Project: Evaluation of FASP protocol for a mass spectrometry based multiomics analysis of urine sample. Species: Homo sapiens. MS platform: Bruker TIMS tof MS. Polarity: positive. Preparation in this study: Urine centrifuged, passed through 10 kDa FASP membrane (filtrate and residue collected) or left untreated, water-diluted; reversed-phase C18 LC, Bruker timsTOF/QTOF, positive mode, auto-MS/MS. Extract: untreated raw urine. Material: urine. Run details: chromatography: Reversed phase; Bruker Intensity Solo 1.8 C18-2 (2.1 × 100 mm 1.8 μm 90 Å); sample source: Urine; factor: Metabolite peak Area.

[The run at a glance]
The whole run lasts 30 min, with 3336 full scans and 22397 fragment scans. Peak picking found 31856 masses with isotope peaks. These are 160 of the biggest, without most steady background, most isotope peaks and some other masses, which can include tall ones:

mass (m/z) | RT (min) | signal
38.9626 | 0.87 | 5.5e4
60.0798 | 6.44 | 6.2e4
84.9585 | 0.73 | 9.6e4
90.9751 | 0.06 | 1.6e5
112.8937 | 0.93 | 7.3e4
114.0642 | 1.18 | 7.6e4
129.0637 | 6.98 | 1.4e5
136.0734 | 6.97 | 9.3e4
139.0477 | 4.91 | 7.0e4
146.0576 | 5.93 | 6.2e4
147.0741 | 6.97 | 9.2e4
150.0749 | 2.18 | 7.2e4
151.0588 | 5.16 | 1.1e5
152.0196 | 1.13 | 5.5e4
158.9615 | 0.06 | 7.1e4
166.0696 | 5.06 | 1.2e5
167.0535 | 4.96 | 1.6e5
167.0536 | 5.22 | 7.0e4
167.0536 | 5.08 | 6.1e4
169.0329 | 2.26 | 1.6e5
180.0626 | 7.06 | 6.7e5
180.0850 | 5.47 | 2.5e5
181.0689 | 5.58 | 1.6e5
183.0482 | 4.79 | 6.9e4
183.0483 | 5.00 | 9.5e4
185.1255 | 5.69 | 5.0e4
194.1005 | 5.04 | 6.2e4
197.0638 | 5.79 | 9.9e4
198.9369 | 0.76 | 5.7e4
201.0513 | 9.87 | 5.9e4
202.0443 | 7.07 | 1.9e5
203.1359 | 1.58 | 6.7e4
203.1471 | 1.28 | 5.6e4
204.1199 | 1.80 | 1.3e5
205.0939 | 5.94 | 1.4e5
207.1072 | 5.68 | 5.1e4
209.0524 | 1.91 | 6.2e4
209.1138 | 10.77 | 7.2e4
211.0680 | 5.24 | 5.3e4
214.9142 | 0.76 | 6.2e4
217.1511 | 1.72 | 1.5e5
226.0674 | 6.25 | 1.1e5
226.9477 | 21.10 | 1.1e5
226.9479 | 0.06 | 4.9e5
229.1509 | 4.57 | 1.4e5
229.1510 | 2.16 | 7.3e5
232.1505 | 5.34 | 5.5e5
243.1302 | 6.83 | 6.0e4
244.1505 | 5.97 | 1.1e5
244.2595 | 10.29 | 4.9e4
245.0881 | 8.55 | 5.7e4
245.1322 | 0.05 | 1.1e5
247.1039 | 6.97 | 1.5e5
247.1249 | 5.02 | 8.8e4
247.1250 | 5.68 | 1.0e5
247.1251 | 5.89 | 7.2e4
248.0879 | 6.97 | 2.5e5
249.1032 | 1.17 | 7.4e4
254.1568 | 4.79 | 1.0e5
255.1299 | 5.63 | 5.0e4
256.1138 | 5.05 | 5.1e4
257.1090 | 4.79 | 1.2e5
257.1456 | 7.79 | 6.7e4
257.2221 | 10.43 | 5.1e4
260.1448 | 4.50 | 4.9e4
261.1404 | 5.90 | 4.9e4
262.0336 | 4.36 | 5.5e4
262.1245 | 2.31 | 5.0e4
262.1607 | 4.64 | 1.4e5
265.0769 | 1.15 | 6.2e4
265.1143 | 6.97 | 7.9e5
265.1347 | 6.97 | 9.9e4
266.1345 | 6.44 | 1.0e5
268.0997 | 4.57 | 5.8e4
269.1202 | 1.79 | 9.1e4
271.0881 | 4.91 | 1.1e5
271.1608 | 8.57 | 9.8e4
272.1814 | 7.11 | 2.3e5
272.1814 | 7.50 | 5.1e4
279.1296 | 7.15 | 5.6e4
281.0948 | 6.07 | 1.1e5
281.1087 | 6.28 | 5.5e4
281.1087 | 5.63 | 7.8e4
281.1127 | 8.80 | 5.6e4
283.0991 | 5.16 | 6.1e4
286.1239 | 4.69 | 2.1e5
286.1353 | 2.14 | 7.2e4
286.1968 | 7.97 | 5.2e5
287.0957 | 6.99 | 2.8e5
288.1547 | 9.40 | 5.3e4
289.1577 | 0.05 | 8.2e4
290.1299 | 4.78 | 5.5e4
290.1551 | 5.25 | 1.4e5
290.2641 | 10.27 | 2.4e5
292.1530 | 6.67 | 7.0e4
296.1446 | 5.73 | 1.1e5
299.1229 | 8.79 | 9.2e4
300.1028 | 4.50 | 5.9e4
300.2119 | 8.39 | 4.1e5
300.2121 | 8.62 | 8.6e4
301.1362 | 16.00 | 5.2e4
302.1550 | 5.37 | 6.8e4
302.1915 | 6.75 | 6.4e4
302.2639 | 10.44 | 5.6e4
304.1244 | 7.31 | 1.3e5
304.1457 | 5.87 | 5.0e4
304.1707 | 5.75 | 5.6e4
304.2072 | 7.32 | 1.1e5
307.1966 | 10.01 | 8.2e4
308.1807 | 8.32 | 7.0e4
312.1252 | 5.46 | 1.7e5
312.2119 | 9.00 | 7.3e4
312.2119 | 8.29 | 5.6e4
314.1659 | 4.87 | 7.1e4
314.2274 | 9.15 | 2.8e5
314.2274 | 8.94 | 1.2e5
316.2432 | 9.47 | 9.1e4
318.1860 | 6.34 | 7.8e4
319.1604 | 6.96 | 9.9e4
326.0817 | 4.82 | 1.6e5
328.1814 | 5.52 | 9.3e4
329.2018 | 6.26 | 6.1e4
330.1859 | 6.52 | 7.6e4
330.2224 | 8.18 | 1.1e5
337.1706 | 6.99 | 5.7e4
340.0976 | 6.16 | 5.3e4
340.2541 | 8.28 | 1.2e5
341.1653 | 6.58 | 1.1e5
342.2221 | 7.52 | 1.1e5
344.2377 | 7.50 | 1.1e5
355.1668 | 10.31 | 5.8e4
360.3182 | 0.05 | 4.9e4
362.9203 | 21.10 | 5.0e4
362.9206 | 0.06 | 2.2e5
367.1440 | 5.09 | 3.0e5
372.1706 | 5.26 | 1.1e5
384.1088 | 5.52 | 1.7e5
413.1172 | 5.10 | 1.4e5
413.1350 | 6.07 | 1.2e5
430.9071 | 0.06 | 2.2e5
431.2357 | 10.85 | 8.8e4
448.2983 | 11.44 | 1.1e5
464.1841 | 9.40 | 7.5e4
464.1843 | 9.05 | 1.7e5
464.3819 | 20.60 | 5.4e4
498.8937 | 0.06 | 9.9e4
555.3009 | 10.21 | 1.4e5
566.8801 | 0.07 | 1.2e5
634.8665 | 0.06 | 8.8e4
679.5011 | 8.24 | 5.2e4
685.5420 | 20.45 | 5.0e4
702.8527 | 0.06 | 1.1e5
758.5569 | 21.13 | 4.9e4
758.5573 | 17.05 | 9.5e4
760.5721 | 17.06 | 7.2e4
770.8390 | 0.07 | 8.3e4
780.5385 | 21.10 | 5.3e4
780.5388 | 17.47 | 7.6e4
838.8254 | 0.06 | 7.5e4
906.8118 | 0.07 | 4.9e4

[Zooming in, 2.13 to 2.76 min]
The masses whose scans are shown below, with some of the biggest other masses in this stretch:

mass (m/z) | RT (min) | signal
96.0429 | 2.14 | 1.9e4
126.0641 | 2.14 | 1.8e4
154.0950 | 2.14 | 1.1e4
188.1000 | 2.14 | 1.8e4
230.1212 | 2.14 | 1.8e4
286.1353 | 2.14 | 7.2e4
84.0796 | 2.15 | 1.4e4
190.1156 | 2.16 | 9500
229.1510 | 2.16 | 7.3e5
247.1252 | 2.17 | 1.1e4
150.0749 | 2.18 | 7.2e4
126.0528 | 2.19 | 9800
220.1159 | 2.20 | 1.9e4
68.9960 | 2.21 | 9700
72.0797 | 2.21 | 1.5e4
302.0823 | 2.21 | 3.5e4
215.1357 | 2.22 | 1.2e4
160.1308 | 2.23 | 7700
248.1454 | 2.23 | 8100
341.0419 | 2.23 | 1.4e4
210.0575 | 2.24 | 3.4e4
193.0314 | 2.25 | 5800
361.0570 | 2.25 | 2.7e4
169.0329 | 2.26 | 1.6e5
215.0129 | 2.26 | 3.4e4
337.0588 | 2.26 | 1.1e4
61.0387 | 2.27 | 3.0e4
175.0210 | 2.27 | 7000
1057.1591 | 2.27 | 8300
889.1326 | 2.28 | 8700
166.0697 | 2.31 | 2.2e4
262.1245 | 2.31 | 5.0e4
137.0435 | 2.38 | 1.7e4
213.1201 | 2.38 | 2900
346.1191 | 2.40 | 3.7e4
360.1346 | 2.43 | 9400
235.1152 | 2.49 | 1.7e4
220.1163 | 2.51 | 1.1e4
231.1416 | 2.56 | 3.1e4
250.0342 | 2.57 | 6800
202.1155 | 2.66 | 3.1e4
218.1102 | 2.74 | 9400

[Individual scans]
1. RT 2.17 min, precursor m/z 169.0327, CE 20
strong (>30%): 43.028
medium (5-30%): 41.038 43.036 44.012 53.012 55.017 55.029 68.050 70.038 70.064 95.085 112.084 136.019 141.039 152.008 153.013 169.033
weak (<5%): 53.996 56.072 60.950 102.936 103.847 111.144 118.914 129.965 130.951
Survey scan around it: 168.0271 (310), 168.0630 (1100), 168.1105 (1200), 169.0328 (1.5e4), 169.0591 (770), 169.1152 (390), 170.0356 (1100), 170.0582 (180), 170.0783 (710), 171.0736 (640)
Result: [M+H]+ of C5H4N4O3, probably Uric acid, O=c1[nH]c(=O)c2[nH]c(O)nc2[nH]1. (p = 0.81). Likely class: Imidazopyrimidines. This scan alone may not settle the call.
Ranked candidates for C5H4N4O3 [M+H]+:
Uric acid, O=c1[nH]c(=O)c2[nH]c(O)nc2[nH]1, p=0.81
other, p=0.19
Peaks:
41.038 C3H5+
44.012 CH2NO+
53.012 C2HN2+
55.017 C3H3O+
55.029 C2H3N2+
141.039 C4H5N4O2+ (loss of CO)
169.033 C5H5N4O3+ (precursor)

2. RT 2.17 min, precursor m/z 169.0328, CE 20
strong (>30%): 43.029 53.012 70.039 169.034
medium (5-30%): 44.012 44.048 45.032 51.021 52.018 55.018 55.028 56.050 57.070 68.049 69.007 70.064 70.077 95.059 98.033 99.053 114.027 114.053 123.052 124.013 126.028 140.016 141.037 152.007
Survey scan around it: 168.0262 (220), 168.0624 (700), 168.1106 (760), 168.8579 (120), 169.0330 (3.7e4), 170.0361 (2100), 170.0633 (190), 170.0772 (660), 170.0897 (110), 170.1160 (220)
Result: [M+H]+ of C5H4N4O3, probably Uric acid, O=c1[nH]c(=O)c2[nH]c(O)nc2[nH]1. This scan alone may not settle the call. (p = 0.73).
Ranked candidates for C5H4N4O3 [M+H]+:
Uric acid, O=c1[nH]c(=O)c2[nH]c(O)nc2[nH]1, p=0.73
2,4-dihydro-1H-pyrazolo[4,3-d]pyrimidine-3,5,7-trione, O=c1[nH]c(=O)c2[nH][nH]c(=O)c2[nH]1, p=0.05
other, p=0.22
Peaks:
44.012 CH2NO+
52.018 C3H2N+
53.012 C2HN2+
55.028 C2H3N2+
69.007 C2HN2O+
98.033 C3H4N3O+ (loss of C2HNO2)
124.013 C4H2N3O2+ (loss of CH3NO)
126.028 C4H4N3O2+ (loss of HNCO)
169.034 C5H5N4O3+ (precursor)

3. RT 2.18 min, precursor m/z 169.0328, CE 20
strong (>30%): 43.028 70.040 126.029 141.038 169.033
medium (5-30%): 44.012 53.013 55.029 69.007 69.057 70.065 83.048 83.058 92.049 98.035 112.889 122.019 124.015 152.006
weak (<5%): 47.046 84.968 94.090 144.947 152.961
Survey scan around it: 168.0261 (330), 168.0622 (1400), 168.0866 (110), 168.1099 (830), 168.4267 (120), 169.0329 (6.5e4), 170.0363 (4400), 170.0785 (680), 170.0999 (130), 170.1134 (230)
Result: Composition C5H5N4O3+; not identified further. (p = 1.00).
Peaks:
44.012 CH2NO+
53.013 C2HN2+
55.029 C2H3N2+
69.007 C2HN2O+
98.035 C3H4N3O+ (loss of C2HNO2)
124.015 C4H2N3O2+ (loss of CH3NO)
126.029 C4H4N3O2+ (loss of HNCO)
141.038 C4H5N4O2+ (loss of CO)
169.033 C5H5N4O3+ (precursor)

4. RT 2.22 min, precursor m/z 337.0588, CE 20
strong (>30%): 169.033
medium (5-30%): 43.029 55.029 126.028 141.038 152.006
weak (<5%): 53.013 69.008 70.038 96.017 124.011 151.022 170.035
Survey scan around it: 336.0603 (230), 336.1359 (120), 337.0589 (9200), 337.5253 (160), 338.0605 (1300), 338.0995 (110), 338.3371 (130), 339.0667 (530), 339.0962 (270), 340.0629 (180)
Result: Comes out with scan 1, and the two masses fit one molecule, C5H4N4O3, as [M+H]+ there and [2M+H]+ here. That would make the ion C10H9N8O6+.
Peaks:
55.029 C2H3N2+

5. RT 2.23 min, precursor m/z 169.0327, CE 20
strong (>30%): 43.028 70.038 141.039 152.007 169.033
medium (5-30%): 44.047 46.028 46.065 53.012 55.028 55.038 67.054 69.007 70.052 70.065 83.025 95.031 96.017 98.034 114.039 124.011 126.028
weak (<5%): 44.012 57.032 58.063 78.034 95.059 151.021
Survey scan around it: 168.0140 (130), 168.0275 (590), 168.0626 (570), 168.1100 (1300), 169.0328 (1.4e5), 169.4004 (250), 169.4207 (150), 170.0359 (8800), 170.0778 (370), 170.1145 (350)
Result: Composition C5H5N4O3+; not identified further. (p = 1.00).
Peaks:
44.012 CH2NO+
53.012 C2HN2+
55.028 C2H3N2+
69.007 C2HN2O+
83.025 C3H3N2O+ (loss of C2H2N2O2)
96.017 C3H2N3O+ (loss of C2H3NO2)
98.034 C3H4N3O+ (loss of C2HNO2)
126.028 C4H4N3O2+ (loss of HNCO)
141.039 C4H5N4O2+ (loss of CO)
169.033 C5H5N4O3+ (precursor)

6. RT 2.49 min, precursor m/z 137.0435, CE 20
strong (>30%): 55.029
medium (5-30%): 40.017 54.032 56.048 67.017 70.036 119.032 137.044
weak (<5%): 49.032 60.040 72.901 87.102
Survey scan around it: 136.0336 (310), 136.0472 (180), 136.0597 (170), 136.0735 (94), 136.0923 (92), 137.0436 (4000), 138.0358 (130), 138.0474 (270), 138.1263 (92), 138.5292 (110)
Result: Tentatively Hypoxanthine, Oc1ncnc2nc[nH]c12 (C5H4N4O, [M+H]+). (p = 0.66). Likely class: Imidazopyrimidines. This scan alone may not settle the call.
Ranked candidates for C5H4N4O [M+H]+:
Hypoxanthine, Oc1ncnc2nc[nH]c12, p=0.66
Allopurinol, Oc1ncnc2n[nH]cc12, p=0.06
other, p=0.28
Peaks:
40.017 C2H2N+ (loss of C3H3N3O)
54.032 C3H4N+ (loss of C2HN3O)
55.029 C2H3N2+ (loss of C3H2N2O)
137.044 C5H5N4O+ (precursor)

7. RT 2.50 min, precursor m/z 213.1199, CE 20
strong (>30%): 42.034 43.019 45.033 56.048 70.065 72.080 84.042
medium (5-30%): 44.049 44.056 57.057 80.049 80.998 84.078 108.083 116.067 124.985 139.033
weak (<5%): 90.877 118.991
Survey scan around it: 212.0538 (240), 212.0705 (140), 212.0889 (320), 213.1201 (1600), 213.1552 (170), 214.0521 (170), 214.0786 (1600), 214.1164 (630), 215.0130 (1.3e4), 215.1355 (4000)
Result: Ion C10H17N2O3+, likely [M+H]+ of C10H16N2O3; structure open. This scan alone may not settle the call. (p = 0.74).
Peaks:
42.034 C2H4N+
43.019 C2H3O+
44.049 C2H6N+
45.033 C2H5O+
56.048 C3H6N+
70.065 C4H8N+
72.080 C4H10N+
80.049 C5H6N+
80.998 C4HO2+
84.042 C4H6NO+

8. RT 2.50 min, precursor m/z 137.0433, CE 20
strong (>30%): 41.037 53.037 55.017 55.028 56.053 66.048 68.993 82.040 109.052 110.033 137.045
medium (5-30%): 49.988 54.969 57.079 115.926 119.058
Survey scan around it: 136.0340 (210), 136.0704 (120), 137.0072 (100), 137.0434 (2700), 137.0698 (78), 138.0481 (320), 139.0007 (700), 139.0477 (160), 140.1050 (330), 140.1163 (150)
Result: Best ion formula, uncertain: C5H5N4O+. This scan alone may not settle the call. (p = 0.83).
Ranked candidates for C5H4N4O [M+H]+:
Allopurinol, Oc1ncnc2n[nH]cc12, p=0.37
3H-pyrazolo[4,3-d]pyrimidin-7-ol, Oc1ncnc2c1N=NC2, p=0.06
1H-pyrimido[4,5-e][1,3,4]oxadiazine, C1=NNc2ncncc2O1, p=0.03
other, p=0.54
Peaks:
41.037 C3H5+ (loss of C2N4O)
55.017 C3H3O+ (loss of C2H2N4)
55.028 C2H3N2+ (loss of C3H2N2O)
82.040 C3H4N3+ (loss of C2HNO)
109.052 C4H5N4+ (loss of CO)
110.033 C4H4N3O+ (loss of HCN)
137.045 C5H5N4O+ (precursor)

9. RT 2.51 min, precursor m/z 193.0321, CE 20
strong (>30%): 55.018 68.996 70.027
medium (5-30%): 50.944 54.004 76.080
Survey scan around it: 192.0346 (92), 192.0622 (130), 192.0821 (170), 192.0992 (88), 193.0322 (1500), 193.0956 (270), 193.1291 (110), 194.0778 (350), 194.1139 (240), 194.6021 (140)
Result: Tentatively Citric acid, O=C(O)CC(O)(CC(=O)O)C(=O)O (C6H8O7, [M+H]+). (p = 0.52). Likely class: Carboxylic acids and derivatives. This scan alone may not settle the call.
Ranked candidates for C6H8O7 [M+H]+:
Citric acid, O=C(O)CC(O)(CC(=O)O)C(=O)O, p=0.52
2-[(3R)-3,5,5-trihydroxy-2-oxooxolan-3-yl]acetic acid, O=C(O)CC1(O)CC(O)(O)OC1=O, p=0.08
2-(dioxiran-3-ylmethyl)-2-hydroxybutanedioic acid, O=C(O)CC(O)(CC1OO1)C(=O)O, p=0.07
2-(1-hydroperoxyethenyl)-2-hydroxybutanedioic acid, C=C(OO)C(O)(CC(=O)O)C(=O)O, p=0.04
other, p=0.29
Peaks:
55.018 C3H3O+
68.996 C3HO2+

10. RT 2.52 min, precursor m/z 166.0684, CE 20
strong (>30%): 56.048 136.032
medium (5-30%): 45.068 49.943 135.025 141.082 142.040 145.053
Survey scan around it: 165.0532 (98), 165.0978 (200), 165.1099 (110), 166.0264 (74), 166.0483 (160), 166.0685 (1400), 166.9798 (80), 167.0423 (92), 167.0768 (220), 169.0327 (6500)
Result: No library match. Candidate ion formulas, none certain: C9H12NS+ 0.84. If right, neutral C9H11NS, [M+H]+. Under C9H12NS+: fragment formulas: 135.025 C8H7S+, 56.048 C3H6N+, 45.068 C3H9+.

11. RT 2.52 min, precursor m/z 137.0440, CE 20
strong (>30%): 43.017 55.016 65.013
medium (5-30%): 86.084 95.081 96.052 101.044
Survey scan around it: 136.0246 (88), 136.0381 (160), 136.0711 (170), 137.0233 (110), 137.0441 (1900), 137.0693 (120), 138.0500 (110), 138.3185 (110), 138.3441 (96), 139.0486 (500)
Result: Tentatively Hypoxanthine, Oc1ncnc2nc[nH]c12 (C5H4N4O, [M+H]+). (p = 0.67). Likely class: Imidazopyrimidines. This scan alone may not settle the call.
Ranked candidates for C5H4N4O [M+H]+:
Hypoxanthine, Oc1ncnc2nc[nH]c12, p=0.67
Allopurinol, Oc1ncnc2n[nH]cc12, p=0.06
other, p=0.27
Peaks:
43.017 C2H3O+ (loss of C3H2N4)
65.013 C3HN2+ (loss of C2H4N2O)

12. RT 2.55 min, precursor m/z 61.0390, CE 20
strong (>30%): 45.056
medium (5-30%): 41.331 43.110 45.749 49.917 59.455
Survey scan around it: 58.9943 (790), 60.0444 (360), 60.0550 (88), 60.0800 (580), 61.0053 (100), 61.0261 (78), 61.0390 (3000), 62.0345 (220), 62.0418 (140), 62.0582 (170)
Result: Composition CH5N2O+; not identified further. This scan alone may not settle the call. Some main peaks are unassigned, so the spectrum may be mixed.

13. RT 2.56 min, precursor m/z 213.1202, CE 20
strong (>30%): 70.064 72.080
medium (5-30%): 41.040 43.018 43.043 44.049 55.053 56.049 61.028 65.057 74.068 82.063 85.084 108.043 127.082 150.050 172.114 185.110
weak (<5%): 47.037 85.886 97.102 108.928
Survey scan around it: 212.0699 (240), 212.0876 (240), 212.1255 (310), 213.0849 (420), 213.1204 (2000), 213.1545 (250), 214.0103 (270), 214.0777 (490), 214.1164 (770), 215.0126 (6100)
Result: Ion C10H17N2O3+, likely [M+H]+ of C10H16N2O3; structure open. This scan alone may not settle the call. (p = 0.79).
Peaks:
41.040 C3H5+
43.018 C2H3O+
44.049 C2H6N+
55.053 C4H7+
56.049 C3H6N+
61.028 C2H5O2+
70.064 C4H8N+
72.080 C4H10N+
108.043 C6H6NO+

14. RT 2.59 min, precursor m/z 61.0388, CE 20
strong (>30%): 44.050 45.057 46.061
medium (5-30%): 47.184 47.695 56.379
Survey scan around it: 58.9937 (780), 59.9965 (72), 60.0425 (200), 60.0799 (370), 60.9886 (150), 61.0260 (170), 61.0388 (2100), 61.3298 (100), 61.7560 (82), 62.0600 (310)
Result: Best ion formula, uncertain: CH5N2O+. This scan alone may not settle the call. Some main peaks are unassigned, so the spectrum may be mixed.

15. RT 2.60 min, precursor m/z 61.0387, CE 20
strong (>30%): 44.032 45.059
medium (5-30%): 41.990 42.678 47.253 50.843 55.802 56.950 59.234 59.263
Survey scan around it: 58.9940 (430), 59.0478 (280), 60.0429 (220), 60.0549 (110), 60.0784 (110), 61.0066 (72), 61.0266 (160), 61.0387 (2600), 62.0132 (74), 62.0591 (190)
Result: Best ion formula, uncertain: CH5N2O+. This scan alone may not settle the call. Some main peaks are unassigned, so the spectrum may be mixed.

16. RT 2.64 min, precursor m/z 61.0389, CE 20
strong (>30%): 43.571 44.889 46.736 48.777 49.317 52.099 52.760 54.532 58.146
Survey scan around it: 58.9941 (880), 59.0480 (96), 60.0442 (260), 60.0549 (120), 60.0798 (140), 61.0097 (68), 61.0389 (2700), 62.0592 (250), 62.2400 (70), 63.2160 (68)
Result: Best ion formula, uncertain: CH5N2O+. This scan alone may not settle the call. Some main peaks are unassigned, so the spectrum may be mixed.

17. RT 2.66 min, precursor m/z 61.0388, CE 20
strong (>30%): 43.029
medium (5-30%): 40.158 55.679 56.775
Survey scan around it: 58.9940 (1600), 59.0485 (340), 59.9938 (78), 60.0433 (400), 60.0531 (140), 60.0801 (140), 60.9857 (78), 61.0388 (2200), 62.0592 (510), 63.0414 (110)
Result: Best ion formula, uncertain: CH5N2O+. This scan alone may not settle the call. (p = 0.73).
Ranked candidates for CH4N2O [M+H]+:
Urea, NC(N)=O, p=0.27
Formylhydrazine, NNC=O, p=0.04
other, p=0.69

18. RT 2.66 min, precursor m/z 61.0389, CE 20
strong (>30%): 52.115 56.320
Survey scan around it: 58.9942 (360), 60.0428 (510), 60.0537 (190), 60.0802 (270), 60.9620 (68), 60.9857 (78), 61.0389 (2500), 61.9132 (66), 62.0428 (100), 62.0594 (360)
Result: Best ion formula, uncertain: CH5N2O+. This scan alone may not settle the call. Some main peaks are unassigned, so the spectrum may be mixed.

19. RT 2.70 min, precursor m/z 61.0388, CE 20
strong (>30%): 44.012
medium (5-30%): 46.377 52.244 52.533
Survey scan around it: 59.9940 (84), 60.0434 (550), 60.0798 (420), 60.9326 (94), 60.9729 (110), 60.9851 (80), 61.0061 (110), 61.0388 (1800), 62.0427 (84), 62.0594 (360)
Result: [M+H]+ of CH4N2O, probably Urea, NC(N)=O. This scan alone may not settle the call. (p = 0.74).
Ranked candidates for CH4N2O [M+H]+:
Urea, NC(N)=O, p=0.74
other, p=0.26
Peaks:
44.012 CH2NO+ (loss of NH3)

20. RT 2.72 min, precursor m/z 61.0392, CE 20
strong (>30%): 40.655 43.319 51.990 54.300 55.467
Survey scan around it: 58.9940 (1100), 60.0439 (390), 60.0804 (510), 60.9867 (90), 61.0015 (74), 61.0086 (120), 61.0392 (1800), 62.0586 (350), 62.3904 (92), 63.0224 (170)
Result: Best ion formula, uncertain: CH5N2O+. This scan alone may not settle the call. Some main peaks are unassigned, so the spectrum may be mixed.

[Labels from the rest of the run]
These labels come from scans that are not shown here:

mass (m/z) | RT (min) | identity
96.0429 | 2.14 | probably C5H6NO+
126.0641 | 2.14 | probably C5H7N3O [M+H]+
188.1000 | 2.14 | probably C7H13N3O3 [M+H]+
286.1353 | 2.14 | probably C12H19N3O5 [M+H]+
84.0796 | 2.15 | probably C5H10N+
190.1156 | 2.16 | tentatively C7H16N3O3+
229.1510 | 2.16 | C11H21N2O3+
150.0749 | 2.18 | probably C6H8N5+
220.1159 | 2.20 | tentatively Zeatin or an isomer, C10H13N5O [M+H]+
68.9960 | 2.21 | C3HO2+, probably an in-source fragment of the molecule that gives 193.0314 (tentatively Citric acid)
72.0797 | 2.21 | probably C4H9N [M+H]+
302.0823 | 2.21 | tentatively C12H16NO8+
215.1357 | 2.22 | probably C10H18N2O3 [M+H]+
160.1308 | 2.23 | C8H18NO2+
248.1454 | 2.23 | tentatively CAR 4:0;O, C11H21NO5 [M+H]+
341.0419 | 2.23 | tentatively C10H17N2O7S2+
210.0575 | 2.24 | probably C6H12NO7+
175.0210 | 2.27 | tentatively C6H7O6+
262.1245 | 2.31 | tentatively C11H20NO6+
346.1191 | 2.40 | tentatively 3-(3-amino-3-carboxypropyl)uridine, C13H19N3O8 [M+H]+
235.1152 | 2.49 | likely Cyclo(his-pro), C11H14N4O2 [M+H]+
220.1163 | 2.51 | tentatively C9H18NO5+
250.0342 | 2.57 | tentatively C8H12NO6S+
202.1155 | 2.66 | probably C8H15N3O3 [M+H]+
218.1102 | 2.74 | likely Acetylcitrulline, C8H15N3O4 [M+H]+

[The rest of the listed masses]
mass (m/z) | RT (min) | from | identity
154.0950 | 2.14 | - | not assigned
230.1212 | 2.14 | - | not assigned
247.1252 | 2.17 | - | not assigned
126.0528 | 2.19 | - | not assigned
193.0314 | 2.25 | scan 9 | tentatively Citric acid, C6H8O7 [M+H]+
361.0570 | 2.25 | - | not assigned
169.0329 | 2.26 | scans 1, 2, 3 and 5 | likely Uric acid, C5H4N4O3 [M+H]+
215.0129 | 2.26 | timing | probably [M+Na]+ of the molecule that gives 193.0314 (tentatively Citric acid)
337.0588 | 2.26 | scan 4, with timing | probably [2M+H]+ of the molecule that gives 169.0329 (likely Uric acid)
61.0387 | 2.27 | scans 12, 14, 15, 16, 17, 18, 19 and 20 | likely Urea, CH4N2O [M+H]+
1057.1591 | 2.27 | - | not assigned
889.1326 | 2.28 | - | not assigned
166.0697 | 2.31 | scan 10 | not assigned
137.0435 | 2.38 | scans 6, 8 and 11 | tentatively Hypoxanthine, C5H4N4O [M+H]+
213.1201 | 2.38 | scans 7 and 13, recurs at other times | probably C10H16N2O3 [M+H]+ (perhaps background, or a peak's tail)
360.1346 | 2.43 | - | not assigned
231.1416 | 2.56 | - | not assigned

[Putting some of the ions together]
- At 2.25 min, 3 masses probably come from one molecule, tentatively Citric acid (C6H8O7): 193.0314 [M+H]+, 215.0129 [M+Na]+ and 68.9960 fragment.
- At 2.26 min, 2 masses probably come from one molecule, likely Uric acid (C5H4N4O3): 169.0329 [M+H]+ and 337.0588 [2M+H]+.